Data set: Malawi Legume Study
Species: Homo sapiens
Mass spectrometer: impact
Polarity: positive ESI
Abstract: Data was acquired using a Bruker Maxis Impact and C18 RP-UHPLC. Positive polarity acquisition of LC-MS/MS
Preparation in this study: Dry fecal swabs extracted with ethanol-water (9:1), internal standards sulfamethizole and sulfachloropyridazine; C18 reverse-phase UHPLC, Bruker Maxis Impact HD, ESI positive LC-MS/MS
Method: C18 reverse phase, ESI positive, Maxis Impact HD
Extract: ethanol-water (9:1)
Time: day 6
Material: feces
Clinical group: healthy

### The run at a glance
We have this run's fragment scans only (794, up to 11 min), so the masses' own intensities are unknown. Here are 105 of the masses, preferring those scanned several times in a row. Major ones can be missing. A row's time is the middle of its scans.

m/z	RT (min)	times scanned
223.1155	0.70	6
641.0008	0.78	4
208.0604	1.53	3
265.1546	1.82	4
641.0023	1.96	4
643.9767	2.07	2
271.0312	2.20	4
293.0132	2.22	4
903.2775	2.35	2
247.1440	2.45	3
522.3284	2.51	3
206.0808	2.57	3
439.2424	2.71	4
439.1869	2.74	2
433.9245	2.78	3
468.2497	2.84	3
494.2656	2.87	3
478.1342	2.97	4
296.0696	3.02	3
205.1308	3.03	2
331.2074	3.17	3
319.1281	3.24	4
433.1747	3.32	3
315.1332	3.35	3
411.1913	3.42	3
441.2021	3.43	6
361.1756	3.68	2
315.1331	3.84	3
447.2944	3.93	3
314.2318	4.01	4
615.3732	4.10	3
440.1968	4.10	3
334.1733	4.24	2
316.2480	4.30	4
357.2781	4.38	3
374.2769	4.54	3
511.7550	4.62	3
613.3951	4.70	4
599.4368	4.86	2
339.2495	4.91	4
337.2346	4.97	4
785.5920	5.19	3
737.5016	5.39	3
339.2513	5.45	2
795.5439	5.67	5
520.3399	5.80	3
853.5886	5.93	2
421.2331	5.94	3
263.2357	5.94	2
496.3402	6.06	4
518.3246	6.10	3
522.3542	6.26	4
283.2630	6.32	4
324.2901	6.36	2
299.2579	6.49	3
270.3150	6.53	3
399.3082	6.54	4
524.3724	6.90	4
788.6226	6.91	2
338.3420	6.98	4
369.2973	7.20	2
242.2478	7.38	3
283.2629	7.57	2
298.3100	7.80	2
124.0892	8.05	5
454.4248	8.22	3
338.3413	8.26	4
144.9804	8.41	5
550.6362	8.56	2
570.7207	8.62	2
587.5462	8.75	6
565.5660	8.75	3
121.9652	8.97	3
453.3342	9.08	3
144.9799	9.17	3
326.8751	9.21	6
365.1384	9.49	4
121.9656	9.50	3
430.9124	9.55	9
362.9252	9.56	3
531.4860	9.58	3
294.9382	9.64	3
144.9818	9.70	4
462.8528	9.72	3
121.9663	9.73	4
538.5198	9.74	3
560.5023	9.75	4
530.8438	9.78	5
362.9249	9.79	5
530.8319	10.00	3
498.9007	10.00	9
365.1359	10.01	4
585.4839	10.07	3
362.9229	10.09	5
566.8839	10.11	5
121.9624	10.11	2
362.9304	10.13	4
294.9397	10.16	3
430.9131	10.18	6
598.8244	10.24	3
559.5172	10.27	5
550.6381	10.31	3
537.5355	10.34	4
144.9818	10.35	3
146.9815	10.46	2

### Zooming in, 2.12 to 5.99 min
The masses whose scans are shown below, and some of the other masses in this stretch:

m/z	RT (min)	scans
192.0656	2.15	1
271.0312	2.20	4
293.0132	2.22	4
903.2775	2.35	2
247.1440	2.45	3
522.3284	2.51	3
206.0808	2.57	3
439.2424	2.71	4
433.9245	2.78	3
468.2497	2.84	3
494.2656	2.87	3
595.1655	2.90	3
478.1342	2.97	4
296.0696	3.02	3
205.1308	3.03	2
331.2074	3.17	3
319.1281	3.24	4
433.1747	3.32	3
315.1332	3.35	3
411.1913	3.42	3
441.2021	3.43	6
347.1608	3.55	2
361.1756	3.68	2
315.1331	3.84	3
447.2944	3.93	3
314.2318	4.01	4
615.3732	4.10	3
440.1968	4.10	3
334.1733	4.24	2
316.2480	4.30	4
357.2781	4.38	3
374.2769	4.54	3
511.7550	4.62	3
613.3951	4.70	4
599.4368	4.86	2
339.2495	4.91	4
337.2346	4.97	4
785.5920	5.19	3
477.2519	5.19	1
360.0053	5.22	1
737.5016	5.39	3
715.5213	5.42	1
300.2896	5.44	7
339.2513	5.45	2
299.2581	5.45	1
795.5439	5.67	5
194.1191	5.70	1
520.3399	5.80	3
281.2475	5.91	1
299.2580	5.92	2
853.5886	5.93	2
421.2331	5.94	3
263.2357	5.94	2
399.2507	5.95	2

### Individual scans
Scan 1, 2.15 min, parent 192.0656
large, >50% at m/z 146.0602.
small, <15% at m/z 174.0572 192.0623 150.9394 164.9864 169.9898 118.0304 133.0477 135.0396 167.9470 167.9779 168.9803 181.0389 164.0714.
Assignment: C10H10NO3+; most likely C10H9NO3 as [M+H]+. No structure assigned. (p = 0.96).
Peak assignments:
- 146.0602 = C9H8NO+ (CH2O2 lost)
Chance of each structure for C10H9NO3 [M+H]+:
- (2-oxo-2,3-dihydro-1H-indol-3-yl)acetic acid, O=C(O)CC1C(O)=Nc2ccccc21, p=0.15
- 5-hydroxyindole-3-acetic acid, O=C(O)Cc1c[nH]c2ccc(O)cc12, p=0.06
- something else, p=0.79

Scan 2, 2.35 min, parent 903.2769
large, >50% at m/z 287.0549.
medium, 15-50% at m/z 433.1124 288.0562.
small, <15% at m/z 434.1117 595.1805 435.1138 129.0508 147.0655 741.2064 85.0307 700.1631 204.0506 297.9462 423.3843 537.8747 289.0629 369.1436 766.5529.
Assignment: C39H51O24+; most likely C39H50O24 as [M+H]+. No structure assigned. (p = 0.94).
Peak assignments:
- 433.1124 = C21H21O10+
- 287.0549 = C15H11O6+
- 147.0655 = C6H11O4+
Chance of each structure for C39H50O24 [M+H]+:
- CC1OC(Oc2c(-c3ccc(O)cc3)oc3cc(OC4OC(C)C(O)C(O)C4OC4OC(CO)C(O)C(O)C4OC4OC(CO)C(O)C(O)C4O)cc(O)c3c2=O)C(O)C(O)C1O, p=0.14
- CC1OC(OCC2OC(Oc3c(-c4ccc(O)cc4)oc4cc(OC5OC(C)C(O)C(O)C5O)cc(O)c4c3=O)C(OC3OC(CO)C(O)C(O)C3O)C(O)C2O)C(O)C(O)C1O, p=0.08
- CC1OC(Oc2cc(O)c3c(=O)c(OC4OC(CO)C(O)C(O)C4OC4OC(C)C(O)C(OC5OC(CO)C(O)C(O)C5O)C4O)c(-c4ccc(O)cc4)oc3c2)C(O)C(O)C1O (in silico), p=0.07
- something else, p=0.71

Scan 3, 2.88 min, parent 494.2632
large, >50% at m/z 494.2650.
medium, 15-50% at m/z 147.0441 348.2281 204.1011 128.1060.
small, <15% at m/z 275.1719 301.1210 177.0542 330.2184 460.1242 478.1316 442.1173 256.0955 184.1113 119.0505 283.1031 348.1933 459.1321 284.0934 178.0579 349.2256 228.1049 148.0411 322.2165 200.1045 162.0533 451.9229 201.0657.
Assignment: C28H36N3O5+; most likely C28H35N3O5 as [M+H]+. No structure assigned. (p = 0.92).
Peak assignments:
- 494.2650 = C28H36N3O5+ (precursor)
- 349.2256 = C23H29N2O+
- 348.2281 = C19H30N3O3+
- 330.2184 = C19H28N3O2+
- 322.2165 = C22H28NO+
- 284.0934 = C16H14NO4+
- 256.0955 = C15H14NO3+
- 204.1011 = C12H14NO2+
- 201.0657 = C11H9N2O2+
- 184.1113 = C13H14N+
- 177.0542 = C10H9O3+
- 147.0441 = C9H7O2+
- 128.1060 = C7H14NO+
- 119.0505 = C8H7O+

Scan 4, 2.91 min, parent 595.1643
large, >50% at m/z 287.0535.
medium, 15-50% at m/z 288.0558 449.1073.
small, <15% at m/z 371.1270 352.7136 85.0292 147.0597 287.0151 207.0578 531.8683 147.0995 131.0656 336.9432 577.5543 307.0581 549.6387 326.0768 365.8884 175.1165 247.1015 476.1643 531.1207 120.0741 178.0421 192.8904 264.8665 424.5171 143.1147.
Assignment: Composition C27H31O15+; not identified further. (p = 0.99). Likely class: Flavonoids.
Peak assignments:
- 449.1073 = C21H21O11+
- 371.1270 = C24H19O4+
- 307.0581 = C18H11O5+
- 287.0535 = C15H11O6+
- 85.0292 = C4H5O2+

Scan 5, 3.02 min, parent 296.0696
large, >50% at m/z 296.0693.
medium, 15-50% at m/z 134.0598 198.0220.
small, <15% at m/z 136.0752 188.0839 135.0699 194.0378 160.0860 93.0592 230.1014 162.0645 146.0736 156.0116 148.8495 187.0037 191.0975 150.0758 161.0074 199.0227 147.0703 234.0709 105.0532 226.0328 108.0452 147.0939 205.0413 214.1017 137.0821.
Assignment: Formula C12H13N3O4S, ion [M+H]+. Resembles Acetyl-sulfamethoxazole (c1cc(S(=O)(=O)Nc2cc(C)on2)ccc1NC(C)=O) but not peak for peak; possibly an isomer.
Peak assignments:
- 296.0693 = C12H14N3O4S+ (precursor)
- 198.0220 = C8H8NO3S+ (C4H6N2O lost)
- 194.0378 = C8H8N3OS+
- 160.0860 = C9H10N3+
- 156.0116 = C6H6NO2S+
- 136.0752 = C8H10NO+
- 134.0598 = C8H8NO+
- 108.0452 = C6H6NO+

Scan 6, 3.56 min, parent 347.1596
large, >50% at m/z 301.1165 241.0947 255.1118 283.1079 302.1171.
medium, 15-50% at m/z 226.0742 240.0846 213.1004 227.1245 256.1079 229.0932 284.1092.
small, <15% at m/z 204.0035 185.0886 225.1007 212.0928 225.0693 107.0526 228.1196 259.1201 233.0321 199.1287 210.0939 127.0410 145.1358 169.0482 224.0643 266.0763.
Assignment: C18H23N2O5+; most likely C18H22N2O5 as [M+H]+. No structure assigned. (p = 0.91).
Peak assignments:
- 301.1165 = C16H17N2O4+ (C2H6O lost)
- 283.1079 = C16H15N2O3+
- 255.1118 = C15H15N2O2+ (C3H8O3 lost)
- 225.1007 = C14H13N2O+
- 212.0928 = C10H14NO4+

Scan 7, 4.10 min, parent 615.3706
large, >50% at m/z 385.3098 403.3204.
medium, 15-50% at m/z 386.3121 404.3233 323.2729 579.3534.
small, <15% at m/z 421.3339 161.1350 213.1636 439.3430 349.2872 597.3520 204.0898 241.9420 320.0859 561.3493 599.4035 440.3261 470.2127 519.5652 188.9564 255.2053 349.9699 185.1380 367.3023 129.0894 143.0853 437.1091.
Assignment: C32H55O11+; most likely C32H54O11 as [M+H]+. No structure assigned. (p = 0.91).
Peak assignments:
- 579.3534 = C32H51O9+ (2 H2O lost)
- 439.3430 = C26H47O5+
- 421.3339 = C26H45O4+
- 403.3204 = C26H43O3+
- 385.3098 = C26H41O2+
- 323.2729 = C24H35+
- 213.1636 = C16H21+
- 143.0853 = C11H11+

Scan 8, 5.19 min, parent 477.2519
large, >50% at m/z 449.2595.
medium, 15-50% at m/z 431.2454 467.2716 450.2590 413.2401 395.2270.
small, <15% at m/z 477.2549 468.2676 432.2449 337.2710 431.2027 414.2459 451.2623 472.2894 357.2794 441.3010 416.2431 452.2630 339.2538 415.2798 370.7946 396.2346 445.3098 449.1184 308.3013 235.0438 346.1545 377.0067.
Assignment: Mass differences fit CO to 449.2595, CH2O2 to 431.2454. No confident formula. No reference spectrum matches.

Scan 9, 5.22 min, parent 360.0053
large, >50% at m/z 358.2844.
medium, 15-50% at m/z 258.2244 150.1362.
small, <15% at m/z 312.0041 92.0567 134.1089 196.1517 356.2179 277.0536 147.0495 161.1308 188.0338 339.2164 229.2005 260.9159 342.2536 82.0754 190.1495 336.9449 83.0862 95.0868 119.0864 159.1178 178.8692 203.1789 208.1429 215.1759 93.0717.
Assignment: Low-mass fragments fit 159.1178 C12H15+, 119.0864 C9H11+, 95.0868 C7H11+, 83.0862 C6H11+. No confident formula. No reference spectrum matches.

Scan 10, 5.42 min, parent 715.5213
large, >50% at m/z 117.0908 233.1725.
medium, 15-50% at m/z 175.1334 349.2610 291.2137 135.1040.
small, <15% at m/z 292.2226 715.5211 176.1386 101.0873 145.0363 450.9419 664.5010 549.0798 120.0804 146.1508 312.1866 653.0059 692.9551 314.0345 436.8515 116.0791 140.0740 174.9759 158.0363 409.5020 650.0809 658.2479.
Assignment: [M+H]+ of C36H74O13, probably PPG (12), CC(O)COC(C)COC(C)COC(C)COC(C)COC(C)COC(C)COC(C)COC(C)COC(C)COC(C)COC(C)CO. (p = 0.85).
Peak assignments:
- 715.5211 = C36H75O13+ (precursor)
- 349.2610 = C18H37O6+
- 175.1334 = C9H19O3+
- 117.0908 = C6H13O2+
Chance of each structure for C36H74O13 [M+H]+:
- PPG (12), CC(O)COC(C)COC(C)COC(C)COC(C)COC(C)COC(C)COC(C)COC(C)COC(C)COC(C)COC(C)CO, p=0.85
- something else, p=0.15

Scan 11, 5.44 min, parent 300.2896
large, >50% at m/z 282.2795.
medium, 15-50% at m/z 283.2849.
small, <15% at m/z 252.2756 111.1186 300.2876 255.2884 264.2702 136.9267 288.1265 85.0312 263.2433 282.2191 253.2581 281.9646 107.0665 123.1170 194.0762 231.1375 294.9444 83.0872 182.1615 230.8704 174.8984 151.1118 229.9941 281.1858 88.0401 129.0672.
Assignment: C18H38NO2+; most likely C18H37NO2 as [M+H]+. No structure assigned. (p = 0.88).
Peak assignments:
- 300.2876 = C18H38NO2+ (precursor)
- 282.2795 = C18H36NO+ (H2O lost)
- 264.2702 = C18H34N+ (2 H2O lost)
- 123.1170 = C9H15+

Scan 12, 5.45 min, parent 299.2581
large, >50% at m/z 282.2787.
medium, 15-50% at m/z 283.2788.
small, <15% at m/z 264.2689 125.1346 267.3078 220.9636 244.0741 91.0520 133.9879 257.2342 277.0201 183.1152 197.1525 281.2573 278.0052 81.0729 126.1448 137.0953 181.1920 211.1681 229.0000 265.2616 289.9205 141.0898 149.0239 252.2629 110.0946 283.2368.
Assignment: Ion formula probably C18H35O3+. Some main peaks are unassigned, so the spectrum may be mixed.

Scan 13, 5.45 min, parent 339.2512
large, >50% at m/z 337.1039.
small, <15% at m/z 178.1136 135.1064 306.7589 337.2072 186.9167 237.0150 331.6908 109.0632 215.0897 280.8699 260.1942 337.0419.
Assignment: Ion formula probably C18H36NaO4+. A better scan would help confirm this. Some main peaks are unassigned, so the spectrum may be mixed.

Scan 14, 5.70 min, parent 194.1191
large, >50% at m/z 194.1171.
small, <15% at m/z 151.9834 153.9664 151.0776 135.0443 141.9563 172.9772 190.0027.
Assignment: Ion formula probably C11H16NO2+. A better scan would help confirm this.

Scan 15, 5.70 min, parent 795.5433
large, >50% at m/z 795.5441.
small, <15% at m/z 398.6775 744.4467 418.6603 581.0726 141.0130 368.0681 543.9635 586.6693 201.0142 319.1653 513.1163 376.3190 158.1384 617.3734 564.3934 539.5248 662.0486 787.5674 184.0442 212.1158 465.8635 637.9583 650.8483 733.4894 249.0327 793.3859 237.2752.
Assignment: Ion formula probably C39H80NaO14+. This ion alone may not settle the call.

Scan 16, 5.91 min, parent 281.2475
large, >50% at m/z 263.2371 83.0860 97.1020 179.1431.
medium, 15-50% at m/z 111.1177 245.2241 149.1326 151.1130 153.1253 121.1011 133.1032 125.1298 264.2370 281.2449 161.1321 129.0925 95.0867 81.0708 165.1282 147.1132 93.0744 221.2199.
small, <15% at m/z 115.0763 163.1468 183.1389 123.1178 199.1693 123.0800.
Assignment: C18H33O2+; most likely C18H32O2 as [M+H]+. No structure assigned. (p = 0.81). Likely class: Fatty Acyls.
Peak assignments:
- 281.2449 = C18H33O2+ (precursor)
- 263.2371 = C18H31O+ (H2O lost)
- 199.1693 = C12H23O2+ (C6H10 lost)
- 183.1389 = C11H19O2+ (C7H14 lost)
- 179.1431 = C12H19O+
- 165.1282 = C11H17O+
- 151.1130 = C10H15O+
- 149.1326 = C11H17+
- 123.1178 = C9H15+
- 123.0800 = C8H11O+
- 121.1011 = C9H13+
- 115.0763 = C6H11O2+
- 111.1177 = C8H15+
- 97.1020 = C7H13+
- 95.0867 = C7H11+
- 83.0860 = C6H11+
- 81.0708 = C6H9+

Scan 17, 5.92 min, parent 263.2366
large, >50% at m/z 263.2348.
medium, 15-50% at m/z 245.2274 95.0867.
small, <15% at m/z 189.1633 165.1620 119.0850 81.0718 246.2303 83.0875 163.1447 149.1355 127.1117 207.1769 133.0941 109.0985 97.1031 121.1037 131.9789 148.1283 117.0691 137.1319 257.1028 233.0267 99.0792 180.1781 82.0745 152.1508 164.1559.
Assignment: Tentatively the lipid FA 18:2 (C18H32O2, [M+H-H2O]+).

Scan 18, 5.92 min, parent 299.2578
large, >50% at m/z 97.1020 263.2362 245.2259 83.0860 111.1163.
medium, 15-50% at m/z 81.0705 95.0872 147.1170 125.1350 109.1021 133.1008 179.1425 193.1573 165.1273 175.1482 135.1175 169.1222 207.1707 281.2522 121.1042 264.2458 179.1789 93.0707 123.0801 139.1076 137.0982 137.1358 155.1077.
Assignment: Composition C18H35O3+; not identified further. (p = 1.00).
Peak assignments:
- 263.2362 = C18H31O+ (2 H2O lost)
- 245.2259 = C18H29+ (3 H2O lost)
- 179.1789 = C13H23+
- 169.1222 = C10H17O2+
- 155.1077 = C9H15O2+
- 147.1170 = C11H15+
- 135.1175 = C10H15+
- 133.1008 = C10H13+
- 123.0801 = C8H11O+
- 111.1163 = C8H15+
- 109.1021 = C8H13+
- 97.1020 = C7H13+
- 93.0707 = C7H9+
- 83.0860 = C6H11+
- 81.0705 = C6H9+

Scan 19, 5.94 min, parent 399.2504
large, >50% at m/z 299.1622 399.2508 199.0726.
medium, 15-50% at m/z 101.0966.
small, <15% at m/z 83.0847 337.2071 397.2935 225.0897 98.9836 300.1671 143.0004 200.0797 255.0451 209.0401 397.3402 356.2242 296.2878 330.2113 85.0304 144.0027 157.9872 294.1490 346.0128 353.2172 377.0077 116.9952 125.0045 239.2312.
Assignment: Formula C18H39O7P, ion [M+H]+. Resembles Tri(butoxyethyl)phosphate (C(C)CCOCCOP(=O)(OCCOCCCC)OCCOCCCC) but not peak for peak; possibly an isomer.
Peak assignments:
- 399.2508 = C18H40O7P+ (precursor)
- 299.1622 = C12H28O6P+
- 225.0897 = C8H18O5P+
- 199.0726 = C6H16O5P+
- 101.0966 = C6H13O+
- 98.9836 = H4O4P+
- 83.0847 = C6H11+

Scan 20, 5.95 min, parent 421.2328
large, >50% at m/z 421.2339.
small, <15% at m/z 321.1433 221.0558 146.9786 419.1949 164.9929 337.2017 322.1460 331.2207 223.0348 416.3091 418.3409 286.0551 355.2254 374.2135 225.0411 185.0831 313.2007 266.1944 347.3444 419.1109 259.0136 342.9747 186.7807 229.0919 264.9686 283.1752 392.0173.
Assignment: Comes out with scan 19, and the two masses fit one molecule, C18H39O7P, as [M+H]+ there and [M+Na]+ here. [M+Na]+ of C18H39O7P; best candidate, uncertain: Tri(butoxyethyl)phosphate, CCCCOCCOP(=O)(OCCOCCCC)OCCOCCCC. (p = 0.56).
Peak assignments:
- 421.2339 = C18H39NaO7P+ (precursor)
- 355.2254 = C16H36O6P+ (C2H3NaO lost)
- 321.1433 = C12H27NaO6P+
- 223.0348 = C5H13NaO6P+
- 164.9929 = C2H7NaO5P+
Chance of each structure for C18H39O7P [M+Na]+:
- Tri(butoxyethyl)phosphate, CCCCOCCOP(=O)(OCCOCCCC)OCCOCCCC, p=0.61
- something else, p=0.39

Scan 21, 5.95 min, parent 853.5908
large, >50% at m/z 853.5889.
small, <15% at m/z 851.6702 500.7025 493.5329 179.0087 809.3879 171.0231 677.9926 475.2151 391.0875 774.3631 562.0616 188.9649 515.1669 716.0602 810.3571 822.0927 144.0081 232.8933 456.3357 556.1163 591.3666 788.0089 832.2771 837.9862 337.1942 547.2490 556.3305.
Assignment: Ion formula probably C42H86NaO15+. This ion alone may not settle the call.

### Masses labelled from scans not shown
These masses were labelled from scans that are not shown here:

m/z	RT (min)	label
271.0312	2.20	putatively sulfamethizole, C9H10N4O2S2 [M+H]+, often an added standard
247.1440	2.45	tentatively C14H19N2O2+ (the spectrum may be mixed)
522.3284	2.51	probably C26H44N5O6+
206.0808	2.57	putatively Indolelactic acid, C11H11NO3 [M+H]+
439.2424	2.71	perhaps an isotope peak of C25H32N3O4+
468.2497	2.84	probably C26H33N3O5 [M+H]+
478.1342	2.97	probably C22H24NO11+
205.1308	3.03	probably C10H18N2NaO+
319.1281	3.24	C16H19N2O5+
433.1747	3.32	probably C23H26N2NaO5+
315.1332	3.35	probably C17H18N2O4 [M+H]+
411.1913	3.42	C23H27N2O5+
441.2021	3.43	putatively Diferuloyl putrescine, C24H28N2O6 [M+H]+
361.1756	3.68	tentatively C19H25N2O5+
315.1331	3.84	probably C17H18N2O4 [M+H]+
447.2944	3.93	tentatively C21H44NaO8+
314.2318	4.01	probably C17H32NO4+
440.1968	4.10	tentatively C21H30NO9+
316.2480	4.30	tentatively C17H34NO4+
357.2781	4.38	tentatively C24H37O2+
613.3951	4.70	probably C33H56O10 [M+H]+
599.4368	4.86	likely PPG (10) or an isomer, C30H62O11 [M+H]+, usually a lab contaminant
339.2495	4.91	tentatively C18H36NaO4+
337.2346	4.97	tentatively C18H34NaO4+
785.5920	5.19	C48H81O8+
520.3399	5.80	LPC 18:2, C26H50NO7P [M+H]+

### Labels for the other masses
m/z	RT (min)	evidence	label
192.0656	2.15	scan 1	probably C10H9NO3 [M+H]+
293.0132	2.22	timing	probably [M+Na]+ of the molecule that gives 271.0312 (putatively sulfamethizole), often an added standard
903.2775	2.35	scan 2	probably C39H50O24 [M+H]+
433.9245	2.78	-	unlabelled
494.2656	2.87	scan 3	probably C28H35N3O5 [M+H]+
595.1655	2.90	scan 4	C27H31O15+
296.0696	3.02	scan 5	tentatively Acetyl-sulfamethoxazole or an isomer, C12H13N3O4S [M+H]+
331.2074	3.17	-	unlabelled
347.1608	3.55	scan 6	probably C18H22N2O5 [M+H]+
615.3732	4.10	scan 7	probably C32H54O11 [M+H]+
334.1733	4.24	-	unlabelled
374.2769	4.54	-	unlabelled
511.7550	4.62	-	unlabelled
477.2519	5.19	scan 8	unlabelled
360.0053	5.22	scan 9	unlabelled
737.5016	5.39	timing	probably [M+Na]+ of the molecule that gives 715.5213 (likely PPG (12)), usually a lab contaminant
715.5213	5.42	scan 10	likely PPG (12), C36H74O13 [M+H]+, usually a lab contaminant
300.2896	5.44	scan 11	probably C18H37NO2 [M+H]+
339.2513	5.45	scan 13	tentatively C18H36NaO4+ (the spectrum may be mixed)
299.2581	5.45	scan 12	tentatively C18H35O3+ (the spectrum may be mixed)
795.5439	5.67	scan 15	tentatively C39H80NaO14+
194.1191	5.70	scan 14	tentatively C11H16NO2+
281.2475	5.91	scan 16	probably C18H32O2 [M+H]+
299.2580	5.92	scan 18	C18H35O3+
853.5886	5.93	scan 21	tentatively C42H86NaO15+
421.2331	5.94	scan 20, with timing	probably [M+Na]+ of the molecule that gives 399.2507 (tentatively Tri(butoxyethyl)phosphate or an isomer), usually a lab contaminant
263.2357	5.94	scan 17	tentatively FA 18:2, C18H32O2 [M+H-H2O]+
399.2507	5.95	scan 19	tentatively Tri(butoxyethyl)phosphate or an isomer, C18H39O7P [M+H]+, usually a lab contaminant

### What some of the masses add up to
- At 2.20 min, 2 masses probably come from one molecule, putatively sulfamethizole (C9H10N4O2S2), often an added standard: 271.0312 [M+H]+ and 293.0132 [M+Na]+.
- At 5.42 min, 2 masses probably come from one molecule, likely PPG (12) (C36H74O13), usually a lab contaminant: 715.5213 [M+H]+ and 737.5016 [M+Na]+.
- At 5.95 min, 2 masses probably come from one molecule, tentatively Tri(butoxyethyl)phosphate or an isomer (C18H39O7P), usually a lab contaminant: 399.2507 [M+H]+ and 421.2331 [M+Na]+.